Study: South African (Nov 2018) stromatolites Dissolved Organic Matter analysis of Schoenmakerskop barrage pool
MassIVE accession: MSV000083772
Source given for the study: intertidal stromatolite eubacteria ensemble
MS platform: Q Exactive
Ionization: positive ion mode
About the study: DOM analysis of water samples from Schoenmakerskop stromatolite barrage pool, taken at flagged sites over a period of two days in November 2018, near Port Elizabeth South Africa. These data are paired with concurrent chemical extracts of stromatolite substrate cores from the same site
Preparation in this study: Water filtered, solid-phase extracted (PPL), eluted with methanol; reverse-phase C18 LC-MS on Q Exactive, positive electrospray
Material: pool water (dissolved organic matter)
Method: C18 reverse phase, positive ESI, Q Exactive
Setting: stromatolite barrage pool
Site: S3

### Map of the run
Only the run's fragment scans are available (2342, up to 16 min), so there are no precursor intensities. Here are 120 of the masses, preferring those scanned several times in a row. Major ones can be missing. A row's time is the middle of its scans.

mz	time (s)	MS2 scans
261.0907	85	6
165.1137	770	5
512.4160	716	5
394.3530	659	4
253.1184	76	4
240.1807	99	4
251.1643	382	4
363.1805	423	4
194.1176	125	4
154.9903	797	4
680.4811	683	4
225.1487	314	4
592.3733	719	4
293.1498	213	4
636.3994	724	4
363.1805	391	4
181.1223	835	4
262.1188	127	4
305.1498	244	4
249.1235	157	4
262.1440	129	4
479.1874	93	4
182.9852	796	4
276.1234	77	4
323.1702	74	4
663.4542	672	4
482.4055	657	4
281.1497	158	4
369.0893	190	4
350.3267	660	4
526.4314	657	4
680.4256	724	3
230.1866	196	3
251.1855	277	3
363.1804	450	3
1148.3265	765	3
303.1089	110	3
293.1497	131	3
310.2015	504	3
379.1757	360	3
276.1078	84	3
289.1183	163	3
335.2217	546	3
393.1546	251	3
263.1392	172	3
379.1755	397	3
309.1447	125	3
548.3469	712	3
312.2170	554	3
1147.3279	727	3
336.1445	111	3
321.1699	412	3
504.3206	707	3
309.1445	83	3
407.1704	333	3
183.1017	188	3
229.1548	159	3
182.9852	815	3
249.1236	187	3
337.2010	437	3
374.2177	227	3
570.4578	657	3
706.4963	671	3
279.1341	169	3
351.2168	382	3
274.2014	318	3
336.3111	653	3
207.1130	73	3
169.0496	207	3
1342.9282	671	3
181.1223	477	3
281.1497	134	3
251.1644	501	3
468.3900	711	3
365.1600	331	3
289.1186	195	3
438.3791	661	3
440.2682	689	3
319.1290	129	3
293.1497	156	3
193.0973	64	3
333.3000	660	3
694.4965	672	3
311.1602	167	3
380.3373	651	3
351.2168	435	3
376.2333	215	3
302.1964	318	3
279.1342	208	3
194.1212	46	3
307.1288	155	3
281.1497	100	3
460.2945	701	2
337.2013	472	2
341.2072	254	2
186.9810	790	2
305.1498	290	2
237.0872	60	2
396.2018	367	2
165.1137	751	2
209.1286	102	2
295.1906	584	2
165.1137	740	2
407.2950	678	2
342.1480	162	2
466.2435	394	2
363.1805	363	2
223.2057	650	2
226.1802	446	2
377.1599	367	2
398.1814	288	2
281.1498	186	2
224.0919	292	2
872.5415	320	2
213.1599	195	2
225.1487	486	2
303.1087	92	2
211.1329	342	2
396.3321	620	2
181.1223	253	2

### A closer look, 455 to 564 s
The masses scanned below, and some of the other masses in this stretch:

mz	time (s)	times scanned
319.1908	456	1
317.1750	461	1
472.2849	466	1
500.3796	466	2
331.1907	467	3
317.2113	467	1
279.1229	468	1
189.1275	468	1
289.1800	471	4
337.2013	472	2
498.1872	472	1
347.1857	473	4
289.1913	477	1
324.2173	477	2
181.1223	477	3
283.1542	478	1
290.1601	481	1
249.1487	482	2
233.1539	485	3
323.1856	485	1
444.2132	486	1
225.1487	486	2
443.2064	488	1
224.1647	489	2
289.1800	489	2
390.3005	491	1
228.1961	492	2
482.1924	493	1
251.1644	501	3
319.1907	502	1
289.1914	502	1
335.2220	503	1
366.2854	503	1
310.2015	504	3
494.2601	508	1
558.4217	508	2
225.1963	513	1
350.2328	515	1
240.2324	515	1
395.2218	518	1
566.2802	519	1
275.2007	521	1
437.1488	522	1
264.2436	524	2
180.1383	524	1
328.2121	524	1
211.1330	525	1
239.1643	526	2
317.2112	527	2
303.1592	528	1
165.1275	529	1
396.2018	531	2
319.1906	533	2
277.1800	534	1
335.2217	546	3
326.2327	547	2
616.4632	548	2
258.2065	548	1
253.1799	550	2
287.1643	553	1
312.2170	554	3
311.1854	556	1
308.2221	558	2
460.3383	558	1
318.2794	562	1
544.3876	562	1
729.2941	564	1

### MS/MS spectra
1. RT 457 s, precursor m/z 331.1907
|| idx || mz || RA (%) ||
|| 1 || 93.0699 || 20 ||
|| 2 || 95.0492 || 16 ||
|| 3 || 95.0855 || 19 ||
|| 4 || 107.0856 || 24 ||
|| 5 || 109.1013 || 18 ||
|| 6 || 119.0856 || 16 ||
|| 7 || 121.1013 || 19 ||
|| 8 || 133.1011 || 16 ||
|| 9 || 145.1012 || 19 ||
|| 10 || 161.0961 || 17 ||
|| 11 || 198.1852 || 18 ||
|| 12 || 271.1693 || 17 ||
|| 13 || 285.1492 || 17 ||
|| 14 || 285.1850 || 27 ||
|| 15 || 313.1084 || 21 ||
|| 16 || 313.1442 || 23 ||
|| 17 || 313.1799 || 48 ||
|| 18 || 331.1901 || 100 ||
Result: Composition C20H27O4+; not identified further.
Fragment ions: 93.0699: C7H9+; 95.0492: C6H7O+; 95.0855: C7H11+; 107.0856: C8H11+; 109.1013: C8H13+; 119.0856: C9H11+; 145.1012: C11H13+ loss of C9H14O4; 161.0961: C11H13O+ loss of C9H14O3; 271.1693: C18H23O2+ loss of C2H4O2; 285.1492: C18H21O3+ loss of C2H6O; 285.1850: C19H25O2+ loss of CH2O2; 313.1799: C20H25O3+ loss of H2O; 331.1901: C20H27O4+ precursor

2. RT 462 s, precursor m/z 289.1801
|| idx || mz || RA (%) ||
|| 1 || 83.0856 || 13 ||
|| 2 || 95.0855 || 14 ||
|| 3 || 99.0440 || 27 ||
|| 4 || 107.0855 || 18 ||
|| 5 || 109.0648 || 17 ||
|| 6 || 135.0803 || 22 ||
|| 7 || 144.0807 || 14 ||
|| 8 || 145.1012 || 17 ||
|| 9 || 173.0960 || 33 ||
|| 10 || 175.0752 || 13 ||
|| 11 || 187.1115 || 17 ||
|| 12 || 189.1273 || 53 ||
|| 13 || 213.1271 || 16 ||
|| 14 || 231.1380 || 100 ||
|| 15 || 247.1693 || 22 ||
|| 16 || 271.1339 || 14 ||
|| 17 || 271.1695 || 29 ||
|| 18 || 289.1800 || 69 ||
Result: Composition C18H25O3+; not identified further.
Fragment ions: 83.0856: C6H11+; 95.0855: C7H11+ loss of C11H14O3; 99.0440: C5H7O2+ loss of C13H18O; 107.0855: C8H11+ loss of C10H14O3; 109.0648: C7H9O+ loss of C11H16O2; 135.0803: C9H11O+ loss of C9H14O2; 145.1012: C11H13+ loss of C7H12O3; 173.0960: C12H13O+ loss of C6H12O2; 175.0752: C11H11O2+ loss of C7H14O; 187.1115: C13H15O+ loss of C5H10O2; 189.1273: C13H17O+ loss of C5H8O2; 213.1271: C15H17O+ loss of C3H8O2; 231.1380: C15H19O2+ loss of C3H6O; 247.1693: C16H23O2+ loss of C2H2O; 271.1695: C18H23O2+ loss of H2O; 289.1800: C18H25O3+ precursor

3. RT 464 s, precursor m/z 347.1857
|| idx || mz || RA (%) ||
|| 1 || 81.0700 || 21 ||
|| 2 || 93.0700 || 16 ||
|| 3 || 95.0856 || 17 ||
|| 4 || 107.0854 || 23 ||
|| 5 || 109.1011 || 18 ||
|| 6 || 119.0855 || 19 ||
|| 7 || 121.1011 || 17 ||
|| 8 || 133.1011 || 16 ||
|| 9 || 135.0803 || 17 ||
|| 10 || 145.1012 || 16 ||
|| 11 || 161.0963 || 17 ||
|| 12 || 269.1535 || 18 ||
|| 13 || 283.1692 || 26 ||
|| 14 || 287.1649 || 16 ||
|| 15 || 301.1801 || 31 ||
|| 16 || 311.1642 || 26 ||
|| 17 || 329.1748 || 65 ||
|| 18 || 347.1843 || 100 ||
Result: Composition C20H27O5+; not identified further.
Fragment ions: 81.0700: C6H9+; 93.0700: C7H9+; 95.0856: C7H11+; 107.0854: C8H11+; 109.1011: C8H13+; 119.0855: C9H11+; 135.0803: C9H11O+; 145.1012: C11H13+; 161.0963: C11H13O+ loss of C9H14O4; 269.1535: C18H21O2+ loss of C2H6O3; 283.1692: C19H23O2+ loss of CH2O2 + H2O; 287.1649: C18H23O3+ loss of C2H4O2; 301.1801: C19H25O3+ loss of CH2O2; 311.1642: C20H23O3+ loss of 2 H2O; 329.1748: C20H25O4+ loss of H2O; 347.1843: C20H27O5+ precursor

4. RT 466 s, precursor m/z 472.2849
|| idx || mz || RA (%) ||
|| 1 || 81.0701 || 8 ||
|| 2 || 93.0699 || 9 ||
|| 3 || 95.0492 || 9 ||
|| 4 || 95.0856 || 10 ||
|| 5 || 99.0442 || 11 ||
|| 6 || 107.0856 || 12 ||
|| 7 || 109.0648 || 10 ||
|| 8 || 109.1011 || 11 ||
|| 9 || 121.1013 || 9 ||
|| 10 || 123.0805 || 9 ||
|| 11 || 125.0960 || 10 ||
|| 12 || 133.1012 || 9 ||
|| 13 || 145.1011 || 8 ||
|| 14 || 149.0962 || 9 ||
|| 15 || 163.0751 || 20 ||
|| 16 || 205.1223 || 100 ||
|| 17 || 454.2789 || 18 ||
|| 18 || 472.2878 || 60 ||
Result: Candidate ion formulas, none certain: C31H38NO3+ 0.81. Top candidate: [M+H]+ of C31H37NO3. Assuming C31H38NO3+: peaks explained: 205.1223 C13H17O2+, 163.0751 C10H11O2+, 149.0962 C10H13O+, 145.1011 C11H13+, 125.0960 C8H13O+, 123.0805 C8H11O+, 109.1011 C8H13+, 109.0648 C7H9O+, 107.0856 C8H11+, 99.0442 C5H7O2+, 95.0856 C7H11+, 95.0492 C6H7O+, 93.0699 C7H9+, 81.0701 C6H9+. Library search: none.

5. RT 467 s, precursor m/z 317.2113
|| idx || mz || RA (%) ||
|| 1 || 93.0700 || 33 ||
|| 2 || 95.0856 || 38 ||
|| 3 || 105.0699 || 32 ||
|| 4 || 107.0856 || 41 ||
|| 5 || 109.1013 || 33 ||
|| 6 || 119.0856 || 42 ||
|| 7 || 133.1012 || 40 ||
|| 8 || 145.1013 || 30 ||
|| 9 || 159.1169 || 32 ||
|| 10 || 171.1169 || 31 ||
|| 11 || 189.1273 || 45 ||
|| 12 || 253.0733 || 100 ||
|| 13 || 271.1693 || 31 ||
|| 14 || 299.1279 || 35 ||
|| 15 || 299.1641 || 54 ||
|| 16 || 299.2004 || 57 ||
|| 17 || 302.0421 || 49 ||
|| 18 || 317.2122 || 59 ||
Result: Composition C20H29O3+; not identified further.
Fragment ions: 93.0700: C7H9+; 95.0856: C7H11+; 105.0699: C8H9+; 107.0856: C8H11+; 109.1013: C8H13+; 119.0856: C9H11+ loss of C11H18O3; 145.1013: C11H13+ loss of C9H16O3; 159.1169: C12H15+ loss of C8H14O3; 171.1169: C13H15+ loss of C7H14O3; 189.1273: C13H17O+ loss of C7H12O2; 271.1693: C18H23O2+ loss of C2H6O; 299.2004: C20H27O2+ loss of H2O; 317.2122: C20H29O3+ precursor

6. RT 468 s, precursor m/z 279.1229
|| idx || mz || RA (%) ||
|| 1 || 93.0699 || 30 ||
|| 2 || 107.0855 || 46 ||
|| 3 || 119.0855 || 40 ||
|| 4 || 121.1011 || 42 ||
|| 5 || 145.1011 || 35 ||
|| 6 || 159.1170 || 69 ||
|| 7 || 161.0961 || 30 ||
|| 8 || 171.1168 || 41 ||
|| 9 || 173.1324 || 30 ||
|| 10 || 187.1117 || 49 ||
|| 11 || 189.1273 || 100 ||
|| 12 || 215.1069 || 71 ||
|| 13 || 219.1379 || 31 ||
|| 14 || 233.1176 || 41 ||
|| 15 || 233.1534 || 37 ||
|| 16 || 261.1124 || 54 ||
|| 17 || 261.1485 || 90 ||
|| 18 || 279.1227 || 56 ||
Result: Likely formula C15H18O5 ([M+H]+, ion C15H19O5+).
Fragment ions: 93.0699: C7H9+ loss of C8H10O5; 107.0855: C8H11+ loss of C7H8O5; 119.0855: C9H11+ loss of C6H8O5; 145.1011: C11H13+ loss of C4H6O5; 159.1170: C12H15+ loss of C3H4O5; 161.0961: C11H13O+ loss of C4H6O4; 171.1168: C13H15+ loss of C2H4O5; 173.1324: C13H17+ loss of C2H2O5; 187.1117: C13H15O+ loss of C2H4O4; 189.1273: C13H17O+ loss of C2H2O4; 215.1069: C14H15O2+ loss of CH2O2 + H2O; 233.1176: C14H17O3+ loss of CH2O2; 261.1124: C15H17O4+ loss of H2O; 279.1227: C15H19O5+ precursor

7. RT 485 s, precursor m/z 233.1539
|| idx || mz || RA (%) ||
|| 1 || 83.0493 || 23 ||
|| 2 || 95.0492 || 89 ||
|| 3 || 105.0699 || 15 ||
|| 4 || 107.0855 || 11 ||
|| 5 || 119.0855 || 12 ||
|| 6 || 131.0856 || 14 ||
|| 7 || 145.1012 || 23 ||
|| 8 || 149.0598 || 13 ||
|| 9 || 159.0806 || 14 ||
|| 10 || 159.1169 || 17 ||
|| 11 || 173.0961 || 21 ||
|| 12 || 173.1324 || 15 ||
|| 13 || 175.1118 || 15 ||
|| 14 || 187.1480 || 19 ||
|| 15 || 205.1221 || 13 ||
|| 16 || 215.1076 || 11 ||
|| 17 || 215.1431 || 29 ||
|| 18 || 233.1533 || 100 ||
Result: Composition C15H21O2+; not identified further.
Fragment ions: 83.0493: C5H7O+ loss of C10H14O; 95.0492: C6H7O+ loss of C9H14O; 105.0699: C8H9+ loss of C7H12O2; 107.0855: C8H11+ loss of C7H10O2; 119.0855: C9H11+ loss of C6H10O2; 131.0856: C10H11+ loss of C5H10O2; 145.1012: C11H13+ loss of C4H8O2; 149.0598: C9H9O2+ loss of C6H12; 159.0806: C11H11O+ loss of C4H10O; 159.1169: C12H15+ loss of C3H6O2; 173.0961: C12H13O+ loss of C3H8O; 173.1324: C13H17+ loss of C2H4O2; 175.1118: C12H15O+ loss of C3H6O; 187.1480: C14H19+ loss of CH2O2; 205.1221: C13H17O2+ loss of C2H4; 215.1431: C15H19O+ loss of H2O; 233.1533: C15H21O2+ precursor

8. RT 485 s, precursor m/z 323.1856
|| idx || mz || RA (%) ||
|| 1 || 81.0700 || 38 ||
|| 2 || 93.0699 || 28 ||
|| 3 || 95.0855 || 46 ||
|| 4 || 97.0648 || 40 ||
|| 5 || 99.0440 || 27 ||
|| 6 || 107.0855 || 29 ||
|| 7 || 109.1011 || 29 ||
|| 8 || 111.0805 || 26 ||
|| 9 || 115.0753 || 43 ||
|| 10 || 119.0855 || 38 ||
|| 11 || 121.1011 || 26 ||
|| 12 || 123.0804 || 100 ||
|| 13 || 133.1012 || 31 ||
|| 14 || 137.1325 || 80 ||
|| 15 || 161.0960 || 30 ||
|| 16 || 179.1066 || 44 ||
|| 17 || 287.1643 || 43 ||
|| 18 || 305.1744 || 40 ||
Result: Composition C18H27O5+; not identified further.
Fragment ions: 81.0700: C6H9+; 93.0699: C7H9+; 95.0855: C7H11+; 97.0648: C6H9O+; 99.0440: C5H7O2+; 107.0855: C8H11+; 109.1011: C8H13+; 111.0805: C7H11O+; 115.0753: C6H11O2+; 119.0855: C9H11+; 123.0804: C8H11O+; 137.1325: C10H17+ loss of C8H10O5; 161.0960: C11H13O+ loss of C7H14O4; 179.1066: C11H15O2+ loss of C7H12O3; 287.1643: C18H23O3+ loss of 2 H2O; 305.1744: C18H25O4+ loss of H2O

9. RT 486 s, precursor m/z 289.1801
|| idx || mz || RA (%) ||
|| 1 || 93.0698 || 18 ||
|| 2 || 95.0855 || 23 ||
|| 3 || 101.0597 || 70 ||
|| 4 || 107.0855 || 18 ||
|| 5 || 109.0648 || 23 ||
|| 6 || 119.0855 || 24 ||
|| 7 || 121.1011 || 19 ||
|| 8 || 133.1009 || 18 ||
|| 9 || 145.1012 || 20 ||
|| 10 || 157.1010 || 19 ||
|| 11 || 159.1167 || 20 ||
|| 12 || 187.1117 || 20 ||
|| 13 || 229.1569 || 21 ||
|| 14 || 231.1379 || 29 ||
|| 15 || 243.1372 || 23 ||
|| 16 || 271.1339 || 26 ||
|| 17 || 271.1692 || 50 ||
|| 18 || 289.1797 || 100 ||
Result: Composition C18H25O3+; not identified further.
Fragment ions: 93.0698: C7H9+ loss of C11H16O3; 95.0855: C7H11+ loss of C11H14O3; 101.0597: C5H9O2+ loss of C13H16O; 107.0855: C8H11+ loss of C10H14O3; 109.0648: C7H9O+ loss of C11H16O2; 119.0855: C9H11+ loss of C9H14O3; 145.1012: C11H13+ loss of C7H12O3; 157.1010: C12H13+ loss of C6H12O3; 159.1167: C12H15+ loss of C6H10O3; 187.1117: C13H15O+ loss of C5H10O2; 231.1379: C15H19O2+ loss of C3H6O; 243.1372: C16H19O2+ loss of C2H6O; 271.1692: C18H23O2+ loss of H2O; 289.1797: C18H25O3+ precursor

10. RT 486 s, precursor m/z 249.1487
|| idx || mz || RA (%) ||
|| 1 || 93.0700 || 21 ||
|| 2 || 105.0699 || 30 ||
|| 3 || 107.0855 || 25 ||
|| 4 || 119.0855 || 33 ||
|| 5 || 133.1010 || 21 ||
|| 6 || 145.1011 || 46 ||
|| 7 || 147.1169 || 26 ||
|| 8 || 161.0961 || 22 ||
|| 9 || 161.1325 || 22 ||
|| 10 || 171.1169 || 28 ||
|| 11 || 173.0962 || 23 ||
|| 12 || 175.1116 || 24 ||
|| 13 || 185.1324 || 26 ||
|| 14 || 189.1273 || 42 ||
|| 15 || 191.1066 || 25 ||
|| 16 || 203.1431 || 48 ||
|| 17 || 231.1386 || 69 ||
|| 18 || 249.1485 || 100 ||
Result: Likely formula C15H20O3 ([M+H]+, ion C15H21O3+).
Fragment ions: 93.0700: C7H9+ loss of C8H12O3; 105.0699: C8H9+ loss of C7H12O3; 107.0855: C8H11+ loss of C7H10O3; 119.0855: C9H11+ loss of C6H10O3; 145.1011: C11H13+ loss of C4H8O3; 147.1169: C11H15+ loss of C4H6O3; 161.0961: C11H13O+ loss of C4H8O2; 161.1325: C12H17+ loss of C3H4O3; 171.1169: C13H15+ loss of C2H6O3; 173.0962: C12H13O+ loss of C3H8O2; 175.1116: C12H15O+ loss of C3H6O2; 185.1324: C14H17+ loss of CH2O2 + H2O; 189.1273: C13H17O+ loss of C2H4O2; 191.1066: C12H15O2+ loss of C3H6O; 203.1431: C14H19O+ loss of CH2O2; 231.1386: C15H19O2+ loss of H2O; 249.1485: C15H21O3+ precursor

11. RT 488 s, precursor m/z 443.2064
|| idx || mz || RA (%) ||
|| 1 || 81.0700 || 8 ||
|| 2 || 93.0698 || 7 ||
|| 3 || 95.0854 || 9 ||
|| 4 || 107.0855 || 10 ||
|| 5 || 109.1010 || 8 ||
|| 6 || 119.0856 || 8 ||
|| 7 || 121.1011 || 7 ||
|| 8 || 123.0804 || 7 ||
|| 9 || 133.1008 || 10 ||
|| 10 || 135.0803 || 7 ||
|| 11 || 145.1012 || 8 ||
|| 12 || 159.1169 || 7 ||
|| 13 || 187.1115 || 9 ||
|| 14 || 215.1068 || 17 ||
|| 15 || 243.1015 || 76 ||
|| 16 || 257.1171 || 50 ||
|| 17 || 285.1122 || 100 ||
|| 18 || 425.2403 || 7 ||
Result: Candidate ion formulas, none certain: C25H31O7+ 0.83. Assuming C25H31O7+: assigned ions: 285.1122 C17H17O4+, 257.1171 C16H17O3+, 243.1015 C15H15O3+, 215.1068 C14H15O2+, 187.1115 C13H15O+, 159.1169 C12H15+, 145.1012 C11H13+, 135.0803 C9H11O+, 123.0804 C8H11O+, 119.0856 C9H11+, 109.1010 C8H13+, 107.0855 C8H11+, 95.0854 C7H11+, 93.0698 C7H9+, 81.0700 C6H9+. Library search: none.

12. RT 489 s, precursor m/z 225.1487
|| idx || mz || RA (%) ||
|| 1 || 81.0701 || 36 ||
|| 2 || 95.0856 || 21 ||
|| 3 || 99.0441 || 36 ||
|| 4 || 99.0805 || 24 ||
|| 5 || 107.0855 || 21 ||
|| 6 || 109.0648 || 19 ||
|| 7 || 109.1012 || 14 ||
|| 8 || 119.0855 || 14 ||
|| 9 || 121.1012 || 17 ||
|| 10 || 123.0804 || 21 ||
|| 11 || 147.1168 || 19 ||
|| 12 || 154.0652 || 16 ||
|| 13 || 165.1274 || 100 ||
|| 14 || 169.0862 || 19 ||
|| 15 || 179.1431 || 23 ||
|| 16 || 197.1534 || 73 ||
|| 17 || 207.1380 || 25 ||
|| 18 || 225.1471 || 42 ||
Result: Composition C13H21O3+; not identified further.
Fragment ions: 81.0701: C6H9+ loss of C7H12O3; 95.0856: C7H11+ loss of C6H10O3; 99.0441: C5H7O2+ loss of C8H14O; 99.0805: C6H11O+ loss of C7H10O2; 107.0855: C8H11+ loss of C5H10O3; 109.0648: C7H9O+ loss of C6H12O2; 109.1012: C8H13+ loss of C5H8O3; 119.0855: C9H11+ loss of C4H10O3; 123.0804: C8H11O+ loss of C5H10O2; 147.1168: C11H15+ loss of C2H6O3; 165.1274: C11H17O+ loss of C2H4O2; 169.0862: C9H13O3+ loss of C4H8; 179.1431: C12H19O+ loss of CH2O2; 197.1534: C12H21O2+ loss of CO; 207.1380: C13H19O2+ loss of H2O; 225.1471: C13H21O3+ precursor

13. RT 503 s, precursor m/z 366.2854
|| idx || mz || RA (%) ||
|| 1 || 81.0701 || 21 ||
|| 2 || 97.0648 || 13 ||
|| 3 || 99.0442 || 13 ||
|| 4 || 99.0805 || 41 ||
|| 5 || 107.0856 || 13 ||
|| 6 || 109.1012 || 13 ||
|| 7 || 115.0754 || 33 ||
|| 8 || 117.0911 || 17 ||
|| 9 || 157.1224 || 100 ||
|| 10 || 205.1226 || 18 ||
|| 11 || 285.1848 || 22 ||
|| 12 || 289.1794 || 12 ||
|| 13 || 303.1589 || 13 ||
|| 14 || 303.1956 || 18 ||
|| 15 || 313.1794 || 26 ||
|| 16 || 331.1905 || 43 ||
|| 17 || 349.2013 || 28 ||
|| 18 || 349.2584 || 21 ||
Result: Likely formula C18H36O6 ([M+NH4]+, ion C18H40NO6+).
Fragment ions: 81.0701: C6H9+; 97.0648: C6H9O+; 99.0442: C5H7O2+; 99.0805: C6H11O+; 107.0856: C8H11+; 109.1012: C8H13+; 115.0754: C6H11O2+; 117.0911: C6H13O2+; 157.1224: C9H17O2+; 349.2584: C18H37O6+ loss of NH3

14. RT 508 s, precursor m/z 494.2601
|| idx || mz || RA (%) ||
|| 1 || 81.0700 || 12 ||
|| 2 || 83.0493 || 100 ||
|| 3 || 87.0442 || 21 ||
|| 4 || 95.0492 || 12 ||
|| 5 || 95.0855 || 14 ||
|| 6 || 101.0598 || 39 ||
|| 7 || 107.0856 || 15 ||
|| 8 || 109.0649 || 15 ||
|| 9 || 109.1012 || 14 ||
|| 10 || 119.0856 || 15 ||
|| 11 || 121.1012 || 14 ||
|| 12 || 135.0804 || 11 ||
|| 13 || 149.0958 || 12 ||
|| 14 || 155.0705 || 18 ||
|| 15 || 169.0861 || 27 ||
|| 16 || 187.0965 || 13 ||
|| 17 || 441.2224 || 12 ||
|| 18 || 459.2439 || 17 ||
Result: Tentative composition C22H40NO11+. The call may need more than this one scan.
Fragment ions: 81.0700: C6H9+; 83.0493: C5H7O+; 87.0442: C4H7O2+; 95.0492: C6H7O+; 95.0855: C7H11+; 101.0598: C5H9O2+; 107.0856: C8H11+; 109.0649: C7H9O+; 109.1012: C8H13+; 119.0856: C9H11+; 135.0804: C9H11O+; 149.0958: C10H13O+; 155.0705: C8H11O3+; 169.0861: C9H13O3+; 187.0965: C9H15O4+

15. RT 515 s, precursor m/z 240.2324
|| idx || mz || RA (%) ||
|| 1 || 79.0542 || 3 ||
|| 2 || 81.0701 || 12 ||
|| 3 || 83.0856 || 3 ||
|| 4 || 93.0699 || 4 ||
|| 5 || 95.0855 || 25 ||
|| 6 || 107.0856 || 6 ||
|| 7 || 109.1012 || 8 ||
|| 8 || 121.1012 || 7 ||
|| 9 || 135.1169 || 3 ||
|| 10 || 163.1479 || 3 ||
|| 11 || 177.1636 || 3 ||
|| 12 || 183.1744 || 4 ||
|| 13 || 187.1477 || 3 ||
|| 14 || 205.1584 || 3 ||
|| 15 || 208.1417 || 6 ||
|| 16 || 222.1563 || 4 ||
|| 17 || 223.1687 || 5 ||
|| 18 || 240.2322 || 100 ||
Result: Composition C15H30NO+; not identified further.
Fragment ions: 79.0542: C6H7+; 81.0701: C6H9+ loss of C9H21NO; 83.0856: C6H11+ loss of C9H19NO; 93.0699: C7H9+; 95.0855: C7H11+ loss of C8H19NO; 107.0856: C8H11+; 109.1012: C8H13+ loss of C7H17NO; 163.1479: C12H19+; 177.1636: C13H21+; 183.1744: C12H23O+ loss of C3H7N; 240.2322: C15H30NO+ precursor

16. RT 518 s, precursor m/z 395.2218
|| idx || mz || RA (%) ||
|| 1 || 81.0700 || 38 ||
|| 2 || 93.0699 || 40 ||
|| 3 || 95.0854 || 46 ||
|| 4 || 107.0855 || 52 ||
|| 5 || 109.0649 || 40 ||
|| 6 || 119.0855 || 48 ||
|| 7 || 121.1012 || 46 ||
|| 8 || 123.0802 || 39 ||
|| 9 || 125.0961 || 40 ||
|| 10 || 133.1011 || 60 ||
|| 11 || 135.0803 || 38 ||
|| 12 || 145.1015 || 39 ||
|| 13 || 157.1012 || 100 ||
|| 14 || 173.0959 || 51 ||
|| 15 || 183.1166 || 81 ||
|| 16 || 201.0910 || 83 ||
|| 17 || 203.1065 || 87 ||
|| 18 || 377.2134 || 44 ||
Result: Composition C25H31O4+; not identified further.
Fragment ions: 81.0700: C6H9+; 93.0699: C7H9+; 95.0854: C7H11+; 107.0855: C8H11+; 109.0649: C7H9O+; 119.0855: C9H11+; 123.0802: C8H11O+; 125.0961: C8H13O+; 135.0803: C9H11O+; 145.1015: C11H13+; 157.1012: C12H13+; 173.0959: C12H13O+; 183.1166: C14H15+; 201.0910: C13H13O2+ loss of C12H18O2; 203.1065: C13H15O2+ loss of C12H16O2

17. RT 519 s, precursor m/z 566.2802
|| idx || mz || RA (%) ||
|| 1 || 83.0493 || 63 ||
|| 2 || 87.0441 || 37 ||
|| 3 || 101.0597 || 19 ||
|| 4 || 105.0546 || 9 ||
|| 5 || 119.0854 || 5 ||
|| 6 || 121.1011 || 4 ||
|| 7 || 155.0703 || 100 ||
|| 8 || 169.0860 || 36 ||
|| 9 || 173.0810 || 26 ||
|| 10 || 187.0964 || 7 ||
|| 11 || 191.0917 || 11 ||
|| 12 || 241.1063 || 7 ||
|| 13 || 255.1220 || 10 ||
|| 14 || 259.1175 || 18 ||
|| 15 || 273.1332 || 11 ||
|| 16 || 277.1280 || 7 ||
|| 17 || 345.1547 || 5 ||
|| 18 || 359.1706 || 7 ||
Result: Likely formula C25H40O13 ([M+NH4]+, ion C25H44NO13+). Likely class: Carboxylic acids and derivatives.
Fragment ions: 83.0493: C5H7O+; 87.0441: C4H7O2+; 101.0597: C5H9O2+; 105.0546: C4H9O3+; 119.0854: C9H11+; 155.0703: C8H11O3+; 169.0860: C9H13O3+; 173.0810: C8H13O4+; 187.0964: C9H15O4+; 191.0917: C8H15O5+; 241.1063: C12H17O5+; 255.1220: C13H19O5+; 259.1175: C12H19O6+; 273.1332: C13H21O6+; 277.1280: C12H21O7+; 345.1547: C16H25O8+; 359.1706: C17H27O8+

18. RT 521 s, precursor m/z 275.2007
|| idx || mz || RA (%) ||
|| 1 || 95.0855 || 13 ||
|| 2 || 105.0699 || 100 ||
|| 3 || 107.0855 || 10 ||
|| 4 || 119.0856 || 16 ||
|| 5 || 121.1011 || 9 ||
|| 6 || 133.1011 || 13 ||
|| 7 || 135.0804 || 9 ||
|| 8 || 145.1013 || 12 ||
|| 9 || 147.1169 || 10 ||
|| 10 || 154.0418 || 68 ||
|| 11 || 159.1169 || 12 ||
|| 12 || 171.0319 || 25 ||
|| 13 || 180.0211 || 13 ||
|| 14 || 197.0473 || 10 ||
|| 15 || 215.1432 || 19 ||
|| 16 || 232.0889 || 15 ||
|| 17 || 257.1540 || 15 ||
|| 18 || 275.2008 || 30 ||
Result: Composition C18H27O2+; not identified further.
Fragment ions: 95.0855: C7H11+ loss of C11H16O2; 105.0699: C8H9+ loss of C10H18O2; 107.0855: C8H11+ loss of C10H16O2; 119.0856: C9H11+ loss of C9H16O2; 135.0804: C9H11O+ loss of C9H16O; 145.1013: C11H13+ loss of C7H14O2; 147.1169: C11H15+ loss of C7H12O2; 159.1169: C12H15+ loss of C6H12O2; 215.1432: C15H19O+ loss of C3H8O; 275.2008: C18H27O2+ precursor

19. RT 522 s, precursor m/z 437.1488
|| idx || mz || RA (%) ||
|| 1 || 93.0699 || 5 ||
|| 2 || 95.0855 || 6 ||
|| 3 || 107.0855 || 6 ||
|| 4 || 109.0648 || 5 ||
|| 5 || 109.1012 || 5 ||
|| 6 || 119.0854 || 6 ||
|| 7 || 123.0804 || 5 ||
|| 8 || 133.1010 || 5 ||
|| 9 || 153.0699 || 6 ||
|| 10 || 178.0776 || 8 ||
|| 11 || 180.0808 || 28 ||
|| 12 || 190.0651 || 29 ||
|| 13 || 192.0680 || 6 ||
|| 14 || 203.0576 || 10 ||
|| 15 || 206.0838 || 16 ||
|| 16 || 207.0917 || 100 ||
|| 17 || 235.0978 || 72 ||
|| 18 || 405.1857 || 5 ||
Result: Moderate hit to Losartan carboxylic acid, CCCCc1nc(Cl)c(C(=O)O)n1Cc1ccc(-c2ccccc2-c2nn[nH]n2)cc1; C22H21ClN6O2 as [M+H]+. The formula is firmer than the structure.
Fragment ions: 153.0699: C12H9+; 180.0808: C13H10N+; 190.0651: C14H8N+; 203.0576: C8H12ClN2O2+; 206.0838: C14H10N2+•; 207.0917: C14H11N2+; 235.0978: C14H11N4+

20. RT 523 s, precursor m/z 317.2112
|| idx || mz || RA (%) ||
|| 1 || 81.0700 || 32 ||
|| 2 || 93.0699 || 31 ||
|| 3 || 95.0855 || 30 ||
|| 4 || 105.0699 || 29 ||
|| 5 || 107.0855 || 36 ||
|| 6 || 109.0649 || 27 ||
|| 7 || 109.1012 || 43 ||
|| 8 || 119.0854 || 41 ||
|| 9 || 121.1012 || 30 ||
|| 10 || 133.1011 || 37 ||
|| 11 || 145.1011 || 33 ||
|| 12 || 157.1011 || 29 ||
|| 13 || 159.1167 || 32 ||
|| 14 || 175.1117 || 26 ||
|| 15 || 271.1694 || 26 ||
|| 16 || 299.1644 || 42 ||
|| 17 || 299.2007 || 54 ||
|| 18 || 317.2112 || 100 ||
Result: Composition C20H29O3+; not identified further.
Structure candidates for C20H28O3 [M+H]+, most likely first: hydroxyretinoate, CC(C=CC1=C(C)C(O)CCC1(C)C)=CC=CC(C)=CC(=O)O (0.16); CC1=CCCC2(C)OC2CCC(C)=CC2OC(=O)C(C)=C2CC1 (0.09); other (0.75)
Fragment ions: 81.0700: C6H9+; 93.0699: C7H9+; 95.0855: C7H11+; 105.0699: C8H9+; 107.0855: C8H11+; 109.0649: C7H9O+; 109.1012: C8H13+; 119.0854: C9H11+ loss of C11H18O3; 145.1011: C11H13+ loss of C9H16O3; 157.1011: C12H13+ loss of C8H16O3; 159.1167: C12H15+ loss of C8H14O3; 175.1117: C12H15O+ loss of C8H14O2; 271.1694: C18H23O2+ loss of C2H6O; 299.2007: C20H27O2+ loss of H2O; 317.2112: C20H29O3+ precursor

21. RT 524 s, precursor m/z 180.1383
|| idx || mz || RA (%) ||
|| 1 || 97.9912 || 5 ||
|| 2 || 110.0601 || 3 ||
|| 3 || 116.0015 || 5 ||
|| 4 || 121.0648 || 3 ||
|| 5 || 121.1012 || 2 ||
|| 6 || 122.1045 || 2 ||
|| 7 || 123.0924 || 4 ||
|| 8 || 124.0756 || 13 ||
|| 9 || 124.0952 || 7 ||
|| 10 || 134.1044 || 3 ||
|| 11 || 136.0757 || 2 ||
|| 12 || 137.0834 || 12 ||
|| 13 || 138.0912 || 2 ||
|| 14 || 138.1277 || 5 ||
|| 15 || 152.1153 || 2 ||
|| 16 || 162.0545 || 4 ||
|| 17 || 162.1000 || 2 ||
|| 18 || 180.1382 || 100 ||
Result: Composition C11H18NO+; not identified further.
Fragment ions: 110.0601: C6H8NO+ loss of C5H10; 121.0648: C8H9O+ loss of C3H9N; 124.0756: C7H10NO+ loss of C4H8; 136.0757: C8H10NO+ loss of C3H8; 137.0834: C8H11NO+•; 138.0912: C8H12NO+ loss of C3H6; 138.1277: C9H16N+ loss of C2H2O; 180.1382: C11H18NO+ precursor

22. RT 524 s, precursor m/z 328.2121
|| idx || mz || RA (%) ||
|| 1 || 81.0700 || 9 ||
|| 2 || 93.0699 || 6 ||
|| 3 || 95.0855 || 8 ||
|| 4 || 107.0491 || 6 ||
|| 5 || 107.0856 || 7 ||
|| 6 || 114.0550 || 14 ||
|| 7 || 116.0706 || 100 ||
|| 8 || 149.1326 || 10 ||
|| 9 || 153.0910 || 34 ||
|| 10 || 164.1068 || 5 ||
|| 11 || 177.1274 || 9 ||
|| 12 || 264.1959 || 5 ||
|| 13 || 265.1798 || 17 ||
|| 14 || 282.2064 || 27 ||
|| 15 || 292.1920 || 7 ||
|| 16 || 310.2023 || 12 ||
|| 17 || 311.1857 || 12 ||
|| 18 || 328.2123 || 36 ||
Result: Composition C17H30NO5+; not identified further. Likely class: Carboxylic acids and derivatives.
Fragment ions: 81.0700: C6H9+; 93.0699: C7H9+; 95.0855: C7H11+; 107.0491: C7H7O+; 107.0856: C8H11+; 114.0550: C5H8NO2+; 116.0706: C5H10NO2+; 149.1326: C11H17+ loss of C6H13NO5; 153.0910: C9H13O2+ loss of C8H17NO3; 164.1068: C10H14NO+ loss of C7H16O4; 177.1274: C12H17O+ loss of C5H13NO4; 264.1959: C16H26NO2+ loss of CH2O2 + H2O; 265.1798: C16H25O3+ loss of CH5NO2; 282.2064: C16H28NO3+ loss of CH2O2; 311.1857: C17H27O5+ loss of NH3; 328.2123: C17H30NO5+ precursor

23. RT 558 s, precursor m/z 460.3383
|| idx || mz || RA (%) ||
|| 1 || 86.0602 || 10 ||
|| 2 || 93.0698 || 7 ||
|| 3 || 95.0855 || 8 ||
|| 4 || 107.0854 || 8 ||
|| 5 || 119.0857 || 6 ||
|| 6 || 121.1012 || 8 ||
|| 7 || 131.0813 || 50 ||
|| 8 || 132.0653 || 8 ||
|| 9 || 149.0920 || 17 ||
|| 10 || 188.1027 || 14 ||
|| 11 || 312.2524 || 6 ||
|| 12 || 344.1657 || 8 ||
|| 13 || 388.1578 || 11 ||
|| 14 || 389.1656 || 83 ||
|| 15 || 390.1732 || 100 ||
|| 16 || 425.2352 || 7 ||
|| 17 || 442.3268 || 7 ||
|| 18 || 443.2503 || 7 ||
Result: By mass alone: 149.0920 C5H13N2O3+, 132.0653 C5H10NO3+, 131.0813 C5H11N2O2+, 119.0857 C9H11+, 107.0854 C8H11+, 95.0855 C7H11+, 93.0698 C7H9+, 86.0602 C4H8NO+. Formula: undetermined. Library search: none.

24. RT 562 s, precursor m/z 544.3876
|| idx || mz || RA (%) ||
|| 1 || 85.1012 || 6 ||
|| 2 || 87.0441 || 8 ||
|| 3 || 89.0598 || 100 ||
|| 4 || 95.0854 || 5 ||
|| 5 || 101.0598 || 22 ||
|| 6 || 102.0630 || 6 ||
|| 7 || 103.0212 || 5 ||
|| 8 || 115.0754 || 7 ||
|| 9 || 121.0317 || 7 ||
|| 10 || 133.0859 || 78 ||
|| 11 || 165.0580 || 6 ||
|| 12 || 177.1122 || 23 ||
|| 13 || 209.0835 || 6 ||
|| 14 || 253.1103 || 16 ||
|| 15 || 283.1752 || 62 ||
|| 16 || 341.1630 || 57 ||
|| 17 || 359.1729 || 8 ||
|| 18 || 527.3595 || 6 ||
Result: By mass alone: 115.0754 C6H11O2+, 101.0598 C5H9O2+, 95.0854 C7H11+, 89.0598 C4H9O2+, 87.0441 C4H7O2+, 85.1012 C6H13+. Often a marker: 89.0598 (polyethylene glycol unit); isomers are possible. Formula: undetermined. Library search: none.

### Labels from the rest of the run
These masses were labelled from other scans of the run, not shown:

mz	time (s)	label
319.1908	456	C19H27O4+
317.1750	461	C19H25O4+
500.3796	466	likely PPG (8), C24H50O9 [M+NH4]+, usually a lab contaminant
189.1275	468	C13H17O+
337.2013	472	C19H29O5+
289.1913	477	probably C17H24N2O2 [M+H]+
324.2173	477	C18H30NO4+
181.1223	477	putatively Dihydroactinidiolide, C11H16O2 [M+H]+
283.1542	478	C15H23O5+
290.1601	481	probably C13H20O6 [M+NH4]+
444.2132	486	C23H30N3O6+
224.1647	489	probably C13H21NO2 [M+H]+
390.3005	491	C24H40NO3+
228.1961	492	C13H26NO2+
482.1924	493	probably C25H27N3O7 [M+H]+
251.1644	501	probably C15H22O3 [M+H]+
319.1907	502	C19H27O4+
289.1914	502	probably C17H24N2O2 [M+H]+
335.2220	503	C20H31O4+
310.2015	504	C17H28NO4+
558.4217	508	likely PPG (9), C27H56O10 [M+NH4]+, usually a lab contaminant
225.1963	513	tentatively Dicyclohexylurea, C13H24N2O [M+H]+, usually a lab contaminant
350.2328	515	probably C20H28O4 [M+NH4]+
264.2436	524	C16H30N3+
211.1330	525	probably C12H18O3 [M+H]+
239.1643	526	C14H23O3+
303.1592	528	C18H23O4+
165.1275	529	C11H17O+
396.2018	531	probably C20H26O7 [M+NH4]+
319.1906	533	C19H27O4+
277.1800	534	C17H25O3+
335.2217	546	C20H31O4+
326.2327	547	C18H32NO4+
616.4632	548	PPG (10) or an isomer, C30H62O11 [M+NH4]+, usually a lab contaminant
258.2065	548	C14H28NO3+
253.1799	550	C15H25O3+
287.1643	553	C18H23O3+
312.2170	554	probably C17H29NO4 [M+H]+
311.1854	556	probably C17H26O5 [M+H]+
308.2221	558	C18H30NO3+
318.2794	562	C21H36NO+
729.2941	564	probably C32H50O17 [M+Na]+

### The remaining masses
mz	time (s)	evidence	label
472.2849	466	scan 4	unassigned
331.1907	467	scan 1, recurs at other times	C20H27O4+ (perhaps background, or a peak's tail)
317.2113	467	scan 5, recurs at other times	C20H29O3+ (perhaps background, or a peak's tail)
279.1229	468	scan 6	probably C15H18O5 [M+H]+
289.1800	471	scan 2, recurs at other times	C18H25O3+ (perhaps background, or a peak's tail)
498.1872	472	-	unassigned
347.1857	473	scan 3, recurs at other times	C20H27O5+ (perhaps background, or a peak's tail)
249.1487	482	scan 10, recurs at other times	probably C15H20O3 [M+H]+ (perhaps background, or a peak's tail)
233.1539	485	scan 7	C15H21O2+
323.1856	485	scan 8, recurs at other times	C18H27O5+ (perhaps background, or a peak's tail)
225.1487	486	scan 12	C13H21O3+
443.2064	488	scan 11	unassigned
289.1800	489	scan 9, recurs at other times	C18H25O3+ (perhaps background, or a peak's tail)
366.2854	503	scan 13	probably C18H36O6 [M+NH4]+
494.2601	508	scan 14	tentatively C22H40NO11+
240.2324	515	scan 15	C15H30NO+
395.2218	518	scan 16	C25H31O4+
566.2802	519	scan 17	probably C25H40O13 [M+NH4]+
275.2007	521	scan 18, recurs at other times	C18H27O2+ (perhaps background, or a peak's tail)
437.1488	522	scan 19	tentatively Losartan carboxylic acid or an isomer, C22H21ClN6O2 [M+H]+
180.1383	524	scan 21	C11H18NO+
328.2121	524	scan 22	C17H30NO5+
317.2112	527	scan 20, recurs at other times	C20H29O3+ (perhaps background, or a peak's tail)
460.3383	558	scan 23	unassigned
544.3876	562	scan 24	unassigned